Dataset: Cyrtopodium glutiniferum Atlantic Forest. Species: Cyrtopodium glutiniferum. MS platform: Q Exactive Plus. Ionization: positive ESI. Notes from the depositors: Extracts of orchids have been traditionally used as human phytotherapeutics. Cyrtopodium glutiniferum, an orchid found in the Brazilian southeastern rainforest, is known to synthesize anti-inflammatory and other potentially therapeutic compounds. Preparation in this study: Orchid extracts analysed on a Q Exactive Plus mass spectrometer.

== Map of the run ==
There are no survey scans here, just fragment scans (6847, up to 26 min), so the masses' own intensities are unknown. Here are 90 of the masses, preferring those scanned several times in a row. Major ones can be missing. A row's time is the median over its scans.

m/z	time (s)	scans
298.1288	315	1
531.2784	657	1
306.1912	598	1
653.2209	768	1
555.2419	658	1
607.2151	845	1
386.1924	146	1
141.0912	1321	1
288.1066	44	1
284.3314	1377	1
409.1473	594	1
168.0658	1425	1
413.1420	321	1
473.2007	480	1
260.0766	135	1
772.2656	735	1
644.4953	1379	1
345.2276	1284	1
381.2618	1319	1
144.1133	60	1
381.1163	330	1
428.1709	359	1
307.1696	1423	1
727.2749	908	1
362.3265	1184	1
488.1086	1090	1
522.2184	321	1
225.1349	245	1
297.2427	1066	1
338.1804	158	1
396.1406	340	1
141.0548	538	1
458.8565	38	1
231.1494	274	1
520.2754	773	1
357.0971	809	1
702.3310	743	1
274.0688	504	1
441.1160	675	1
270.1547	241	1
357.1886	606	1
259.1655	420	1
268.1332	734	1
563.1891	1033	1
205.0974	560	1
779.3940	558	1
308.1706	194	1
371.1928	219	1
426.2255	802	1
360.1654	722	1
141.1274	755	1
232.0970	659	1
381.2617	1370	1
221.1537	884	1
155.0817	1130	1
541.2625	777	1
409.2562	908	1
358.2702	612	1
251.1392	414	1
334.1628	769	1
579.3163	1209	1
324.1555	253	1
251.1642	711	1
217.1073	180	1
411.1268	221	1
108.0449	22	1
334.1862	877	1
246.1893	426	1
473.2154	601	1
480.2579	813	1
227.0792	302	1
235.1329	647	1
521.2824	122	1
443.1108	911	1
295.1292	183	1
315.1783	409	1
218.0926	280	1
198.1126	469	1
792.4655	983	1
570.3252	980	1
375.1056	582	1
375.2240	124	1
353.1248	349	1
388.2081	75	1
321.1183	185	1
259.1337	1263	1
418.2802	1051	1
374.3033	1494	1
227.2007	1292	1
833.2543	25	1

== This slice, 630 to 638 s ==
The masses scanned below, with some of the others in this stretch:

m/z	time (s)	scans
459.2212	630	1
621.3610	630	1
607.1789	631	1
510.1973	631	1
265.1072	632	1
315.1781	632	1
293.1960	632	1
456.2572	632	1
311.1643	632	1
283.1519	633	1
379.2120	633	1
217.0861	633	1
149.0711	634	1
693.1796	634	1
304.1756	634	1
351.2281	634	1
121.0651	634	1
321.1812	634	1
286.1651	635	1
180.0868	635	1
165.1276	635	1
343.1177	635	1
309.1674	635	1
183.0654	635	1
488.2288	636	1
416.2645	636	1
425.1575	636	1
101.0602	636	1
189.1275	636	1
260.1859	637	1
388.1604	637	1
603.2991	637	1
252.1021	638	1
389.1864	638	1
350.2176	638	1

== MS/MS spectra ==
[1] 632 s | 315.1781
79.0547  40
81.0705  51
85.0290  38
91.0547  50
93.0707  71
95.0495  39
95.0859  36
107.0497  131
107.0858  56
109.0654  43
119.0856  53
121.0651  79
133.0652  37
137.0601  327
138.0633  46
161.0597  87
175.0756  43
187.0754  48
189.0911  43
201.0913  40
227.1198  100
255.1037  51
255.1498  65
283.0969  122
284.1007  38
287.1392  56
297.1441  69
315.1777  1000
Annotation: Likely formula C14H28O6 ([M+Na]+, ion C14H28NaO6+). This ion alone may not settle the call.
Peaks:
315.1777 = precursor
137.0601 = C8H9O2+
133.0652 = C9H9O+
121.0651 = C8H9O+
119.0856 = C9H11+
109.0654 = C7H9O+
107.0858 = C8H11+
107.0497 = C7H7O+
95.0859 = C7H11+
95.0495 = C6H7O+
93.0707 = C7H9+
91.0547 = C7H7+
85.0290 = C4H5O2+
81.0705 = C6H9+
79.0547 = C6H7+

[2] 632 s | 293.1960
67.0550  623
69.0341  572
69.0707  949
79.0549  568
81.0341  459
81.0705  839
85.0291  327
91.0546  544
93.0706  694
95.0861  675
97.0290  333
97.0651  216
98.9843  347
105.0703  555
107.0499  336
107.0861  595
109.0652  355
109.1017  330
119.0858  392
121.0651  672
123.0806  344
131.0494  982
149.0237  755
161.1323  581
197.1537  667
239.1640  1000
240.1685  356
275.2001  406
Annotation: Appears at about the same time as scan 1, and together they fit one molecule, C14H28O6, as [M+Na]+ there and [M+H]+ here. Going by this scan only: Losses from the precursor: 3 H2O to 239.1640. Small ions: 107.0499 C7H7O+, 93.0706 C7H9+, 91.0546 C7H7+, 85.0291 C4H5O2+, 81.0705 C6H9+, 81.0341 C5H5O+, 79.0549 C6H7+, 69.0341 C4H5O+. Often a marker: 91.0546 (benzyl or tropylium); isomers are possible.

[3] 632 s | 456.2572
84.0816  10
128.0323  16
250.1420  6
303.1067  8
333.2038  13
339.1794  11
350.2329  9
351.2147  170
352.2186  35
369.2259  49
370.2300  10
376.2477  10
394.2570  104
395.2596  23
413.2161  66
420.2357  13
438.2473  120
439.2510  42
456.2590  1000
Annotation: Likely formula C21H39NO8 ([M+Na]+, ion C21H39NNaO8+).
Peaks:
456.2590 = precursor
438.2473 = C21H37NNaO7+
413.2161 = C19H34NaO8+
394.2570 = C20H37NNaO5+
376.2477 = C20H35NNaO4+
369.2259 = C18H34NaO6+
351.2147 = C18H32NaO5+
339.1794 = C16H28NaO6+
303.1067 = C11H20NaO8+
128.0323 = C3H7NNaO3+
84.0816 = C5H10N+

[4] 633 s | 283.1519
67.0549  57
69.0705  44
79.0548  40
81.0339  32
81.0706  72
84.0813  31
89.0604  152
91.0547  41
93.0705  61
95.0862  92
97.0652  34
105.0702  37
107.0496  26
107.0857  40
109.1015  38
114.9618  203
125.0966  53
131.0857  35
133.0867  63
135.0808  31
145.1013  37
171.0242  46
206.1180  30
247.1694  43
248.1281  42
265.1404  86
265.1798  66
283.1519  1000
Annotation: Small ions: 133.0867 C6H13O3+, 131.0857 C10H11+, 125.0966 C8H13O+, 109.1015 C8H13+, 107.0857 C8H11+, 105.0702 C8H9+, 97.0652 C6H9O+, 95.0862 C7H11+, 93.0705 C7H9+, 91.0547 C7H7+, 89.0604 C4H9O2+, 84.0813 C5H10N+, 81.0706 C6H9+, 81.0339 C5H5O+, 79.0548 C6H7+, 69.0705 C5H9+, 67.0549 C5H7+. Often a marker: 133.0867 (polyethylene glycol unit), 91.0547 (benzyl or tropylium), 89.0604 (polyethylene glycol unit); isomers are possible.

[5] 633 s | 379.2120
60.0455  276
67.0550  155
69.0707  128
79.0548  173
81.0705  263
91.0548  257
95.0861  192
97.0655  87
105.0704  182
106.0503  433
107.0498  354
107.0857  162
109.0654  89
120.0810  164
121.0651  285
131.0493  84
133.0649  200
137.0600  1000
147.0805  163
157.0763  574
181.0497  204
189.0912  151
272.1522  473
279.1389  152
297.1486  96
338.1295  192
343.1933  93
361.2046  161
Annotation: Small ions: 157.0763 C10H9N2+, 133.0649 C9H9O+, 131.0493 C9H7O+, 121.0651 C8H9O+, 120.0810 C8H10N+, 109.0654 C7H9O+, 107.0857 C8H11+, 107.0498 C7H7O+, 106.0503 C3H8NO3+, 105.0704 C8H9+, 97.0655 C6H9O+, 95.0861 C7H11+, 91.0548 C7H7+, 81.0705 C6H9+, 79.0548 C6H7+. Often a marker: 120.0810 (phenylalanine immonium), 91.0548 (benzyl or tropylium); isomers are possible.

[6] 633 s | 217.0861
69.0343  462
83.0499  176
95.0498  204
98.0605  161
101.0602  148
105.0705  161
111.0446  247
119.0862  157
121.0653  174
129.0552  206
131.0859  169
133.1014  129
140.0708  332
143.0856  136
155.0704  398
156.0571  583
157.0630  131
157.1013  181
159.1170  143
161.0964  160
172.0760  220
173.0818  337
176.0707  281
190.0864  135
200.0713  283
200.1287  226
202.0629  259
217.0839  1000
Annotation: Losses from the precursor: C2H2O3 to 143.0856, C3H2O3 to 131.0859. Small ions: 172.0760 C11H10NO+, 161.0964 C11H13O+, 140.0708 C7H10NO2+, 131.0859 C10H11+, 121.0653 C8H9O+, 119.0862 C9H11+, 111.0446 C6H7O2+, 105.0705 C8H9+, 98.0605 C5H8NO+, 95.0498 C6H7O+, 83.0499 C5H7O+.

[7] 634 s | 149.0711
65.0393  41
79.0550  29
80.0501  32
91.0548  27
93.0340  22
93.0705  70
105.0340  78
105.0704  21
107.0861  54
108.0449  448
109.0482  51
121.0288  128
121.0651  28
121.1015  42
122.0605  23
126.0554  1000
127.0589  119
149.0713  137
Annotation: Ion formula probably C8H9N2O+. Much of the strong signal is not assigned to this ion.

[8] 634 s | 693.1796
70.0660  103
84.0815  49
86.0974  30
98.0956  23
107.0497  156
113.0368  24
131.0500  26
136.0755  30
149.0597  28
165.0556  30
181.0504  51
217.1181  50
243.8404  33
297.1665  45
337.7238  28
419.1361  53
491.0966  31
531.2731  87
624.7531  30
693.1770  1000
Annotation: Small ions: 107.0497 C7H7O+, 84.0815 C5H10N+. Often a marker: 84.0815 (lysine or pipecolate immonium); isomers are possible.

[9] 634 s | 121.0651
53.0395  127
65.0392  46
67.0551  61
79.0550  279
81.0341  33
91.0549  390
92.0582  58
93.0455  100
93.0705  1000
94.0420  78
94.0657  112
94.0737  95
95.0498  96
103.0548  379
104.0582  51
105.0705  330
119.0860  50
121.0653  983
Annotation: Composition C8H9O+; not identified further.
Peaks:
121.0653 = precursor
103.0548 = C8H7+
95.0498 = C6H7O+
93.0705 = C7H9+
91.0549 = C7H7+
79.0550 = C6H7+
67.0551 = C5H7+
65.0392 = C5H5+
53.0395 = C4H5+

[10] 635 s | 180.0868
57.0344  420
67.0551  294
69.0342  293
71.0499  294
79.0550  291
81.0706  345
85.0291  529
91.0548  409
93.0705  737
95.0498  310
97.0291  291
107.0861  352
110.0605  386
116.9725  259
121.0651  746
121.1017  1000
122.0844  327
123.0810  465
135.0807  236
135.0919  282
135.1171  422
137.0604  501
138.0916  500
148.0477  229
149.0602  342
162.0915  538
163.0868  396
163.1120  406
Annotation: Ion formula probably C6H14NO5+. A better scan would help confirm this. Much of the strong signal is not assigned to this ion.

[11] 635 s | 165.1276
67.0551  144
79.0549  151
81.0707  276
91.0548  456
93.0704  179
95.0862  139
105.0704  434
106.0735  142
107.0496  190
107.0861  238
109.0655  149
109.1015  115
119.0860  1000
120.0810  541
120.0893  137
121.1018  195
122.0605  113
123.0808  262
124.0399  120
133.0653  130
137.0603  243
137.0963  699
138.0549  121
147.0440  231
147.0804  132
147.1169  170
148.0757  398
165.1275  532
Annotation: Losses from the precursor: H2O to 147.1169, C2H4 to 137.0963, C3H6 to 123.0808, C2H6O to 119.0860. Small ions: 137.0963 C9H13O+, 123.0808 C8H11O+, 121.1018 C9H13+, 120.0810 C8H10N+, 119.0860 C9H11+, 109.1015 C8H13+, 109.0655 C7H9O+, 107.0861 C8H11+, 107.0496 C7H7O+, 105.0704 C8H9+, 95.0862 C7H11+, 93.0704 C7H9+, 91.0548 C7H7+, 79.0549 C6H7+. Often a marker: 120.0810 (phenylalanine immonium), 91.0548 (benzyl or tropylium); isomers are possible.

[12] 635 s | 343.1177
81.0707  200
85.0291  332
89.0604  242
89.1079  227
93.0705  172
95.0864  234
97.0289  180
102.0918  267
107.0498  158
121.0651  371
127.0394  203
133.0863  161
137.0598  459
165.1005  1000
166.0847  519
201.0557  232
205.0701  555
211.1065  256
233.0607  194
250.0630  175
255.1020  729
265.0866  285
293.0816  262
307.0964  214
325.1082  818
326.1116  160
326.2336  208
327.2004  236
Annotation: Likely formula C19H18O6 ([M+H]+, ion C19H19O6+).
Chance of each structure for C19H18O6 [M+H]+:
Decarboxylated 8,5'-diferulic acid, COc1cc(C=Cc2cc(C=CC(=O)O)cc(OC)c2O)ccc1O, p=0.10
none of these, p=0.90
Peaks:
325.1082 = C19H17O5+
293.0816 = C18H13O4+
265.0866 = C17H13O3+
255.1020 = C16H15O3+
250.0630 = C16H10O3+•
233.0607 = C16H9O2+
201.0557 = C12H9O3+
137.0598 = C8H9O2+
127.0394 = C6H7O3+
121.0651 = C8H9O+
107.0498 = C7H7O+
97.0289 = C5H5O2+
95.0864 = C7H11+
93.0705 = C7H9+
89.0604 = C4H9O2+
85.0291 = C4H5O2+
81.0707 = C6H9+

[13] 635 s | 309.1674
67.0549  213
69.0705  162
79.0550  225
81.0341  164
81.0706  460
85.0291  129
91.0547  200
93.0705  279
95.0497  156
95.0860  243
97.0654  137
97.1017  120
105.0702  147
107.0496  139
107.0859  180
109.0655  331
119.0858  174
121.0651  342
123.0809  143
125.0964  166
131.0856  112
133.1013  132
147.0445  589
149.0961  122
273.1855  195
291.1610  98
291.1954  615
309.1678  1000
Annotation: Likely formula C15H26O5 ([M+Na]+, ion C15H26NaO5+).
Peaks:
309.1678 = precursor
149.0961 = C10H13O+
147.0445 = C9H7O2+
133.1013 = C10H13+
131.0856 = C10H11+
125.0964 = C8H13O+
123.0809 = C8H11O+
121.0651 = C8H9O+
119.0858 = C9H11+
109.0655 = C7H9O+
107.0859 = C8H11+
107.0496 = C7H7O+
105.0702 = C8H9+
97.1017 = C7H13+
97.0654 = C6H9O+
95.0860 = C7H11+
95.0497 = C6H7O+
93.0705 = C7H9+
91.0547 = C7H7+
85.0291 = C4H5O2+
81.0706 = C6H9+
81.0341 = C5H5O+
79.0550 = C6H7+
69.0705 = C5H9+
67.0549 = C5H7+

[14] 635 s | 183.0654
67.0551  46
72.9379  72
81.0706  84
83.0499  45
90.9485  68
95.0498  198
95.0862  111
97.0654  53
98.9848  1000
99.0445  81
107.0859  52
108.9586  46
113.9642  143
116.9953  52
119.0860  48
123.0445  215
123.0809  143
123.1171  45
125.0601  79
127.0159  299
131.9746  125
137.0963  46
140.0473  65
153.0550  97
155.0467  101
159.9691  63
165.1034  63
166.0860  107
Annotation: Likely formula C9H10O4 ([M+H]+, ion C9H11O4+). Much of the strong signal is not assigned to this ion.

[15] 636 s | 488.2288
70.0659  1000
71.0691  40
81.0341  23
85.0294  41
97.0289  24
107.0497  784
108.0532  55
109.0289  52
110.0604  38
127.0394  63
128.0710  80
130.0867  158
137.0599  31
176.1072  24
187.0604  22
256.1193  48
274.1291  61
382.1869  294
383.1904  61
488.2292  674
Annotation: Small ions: 130.0867 C6H12NO2+, 128.0710 C6H10NO2+, 127.0394 C6H7O3+, 109.0289 C6H5O2+, 107.0497 C7H7O+.

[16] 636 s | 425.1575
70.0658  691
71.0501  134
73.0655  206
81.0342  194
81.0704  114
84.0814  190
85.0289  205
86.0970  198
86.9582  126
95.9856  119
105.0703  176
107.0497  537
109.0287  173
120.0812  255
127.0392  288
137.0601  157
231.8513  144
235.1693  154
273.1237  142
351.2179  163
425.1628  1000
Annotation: Small ions: 127.0392 C6H7O3+, 120.0812 C8H10N+, 109.0287 C6H5O2+, 107.0497 C7H7O+, 105.0703 C8H9+, 86.0970 C5H12N+, 85.0289 C4H5O2+, 84.0814 C5H10N+, 81.0704 C6H9+, 81.0342 C5H5O+, 73.0655 C4H9O+, 70.0658 C4H8N+. Often a marker: 120.0812 (phenylalanine immonium), 86.0970 (leucine or isoleucine immonium), 84.0814 (lysine or pipecolate immonium); isomers are possible.

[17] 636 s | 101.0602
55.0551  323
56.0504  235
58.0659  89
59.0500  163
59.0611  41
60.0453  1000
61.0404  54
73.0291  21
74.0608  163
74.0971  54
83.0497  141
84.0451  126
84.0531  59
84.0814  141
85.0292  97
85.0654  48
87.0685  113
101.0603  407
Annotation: Losses from the precursor: H2O to 83.0497, C2H2O to 59.0500, CH2O2 to 55.0551. Small ions: 85.0292 C4H5O2+, 83.0497 C5H7O+.

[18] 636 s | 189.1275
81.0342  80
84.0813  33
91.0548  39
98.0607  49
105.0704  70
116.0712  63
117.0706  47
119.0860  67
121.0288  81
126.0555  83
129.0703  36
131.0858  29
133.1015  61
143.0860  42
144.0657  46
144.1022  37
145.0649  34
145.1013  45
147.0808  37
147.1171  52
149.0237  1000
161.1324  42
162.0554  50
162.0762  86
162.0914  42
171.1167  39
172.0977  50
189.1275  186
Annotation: Ion formula probably C13H17O+. This ion alone may not settle the call. Much of the strong signal is not assigned to this ion.

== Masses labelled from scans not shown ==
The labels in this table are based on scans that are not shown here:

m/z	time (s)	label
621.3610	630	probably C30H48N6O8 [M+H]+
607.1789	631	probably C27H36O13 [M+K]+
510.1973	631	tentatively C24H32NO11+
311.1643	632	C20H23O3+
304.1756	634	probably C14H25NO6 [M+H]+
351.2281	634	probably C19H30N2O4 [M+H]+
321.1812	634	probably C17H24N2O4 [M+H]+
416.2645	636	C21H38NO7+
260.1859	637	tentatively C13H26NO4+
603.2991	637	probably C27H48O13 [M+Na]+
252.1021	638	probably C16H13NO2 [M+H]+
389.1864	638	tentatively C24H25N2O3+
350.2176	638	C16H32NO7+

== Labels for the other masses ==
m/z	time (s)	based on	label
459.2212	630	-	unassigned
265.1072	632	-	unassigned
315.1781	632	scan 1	probably C14H28O6 [M+Na]+
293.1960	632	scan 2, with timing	probably [M+H]+ of the molecule that gives 315.1781 (C14H28O6)
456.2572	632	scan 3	probably C21H39NO8 [M+Na]+
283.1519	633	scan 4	unassigned
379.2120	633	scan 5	unassigned
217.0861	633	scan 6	unassigned
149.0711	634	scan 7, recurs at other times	tentatively C8H9N2O+ (the spectrum may be mixed) (perhaps background, or a peak's tail)
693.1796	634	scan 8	unassigned
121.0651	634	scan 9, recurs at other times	C8H9O+ (perhaps background, or a peak's tail)
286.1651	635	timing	probably [M+H-H2O]+ of the molecule that gives 304.1756 (C14H25NO6)
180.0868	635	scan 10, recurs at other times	tentatively C6H14NO5+ (the spectrum may be mixed) (perhaps background, or a peak's tail)
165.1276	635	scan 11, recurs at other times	unassigned (perhaps background, or a peak's tail)
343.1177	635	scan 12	probably C19H18O6 [M+H]+
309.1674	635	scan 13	probably C15H26O5 [M+Na]+
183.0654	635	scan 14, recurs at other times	probably C9H10O4 [M+H]+ (the spectrum may be mixed) (perhaps background, or a peak's tail)
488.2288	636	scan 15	unassigned
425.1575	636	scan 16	unassigned
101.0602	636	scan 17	unassigned
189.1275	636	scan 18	tentatively C13H17O+ (the spectrum may be mixed)
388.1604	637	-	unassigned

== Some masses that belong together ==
- At 632 s, 2 masses probably come from one molecule, C14H28O6: 315.1781 [M+Na]+ and 293.1960 [M+H]+.
- At 634 s, 2 masses probably come from one molecule, C14H25NO6: 304.1756 [M+H]+ and 286.1651 [M+H-H2O]+.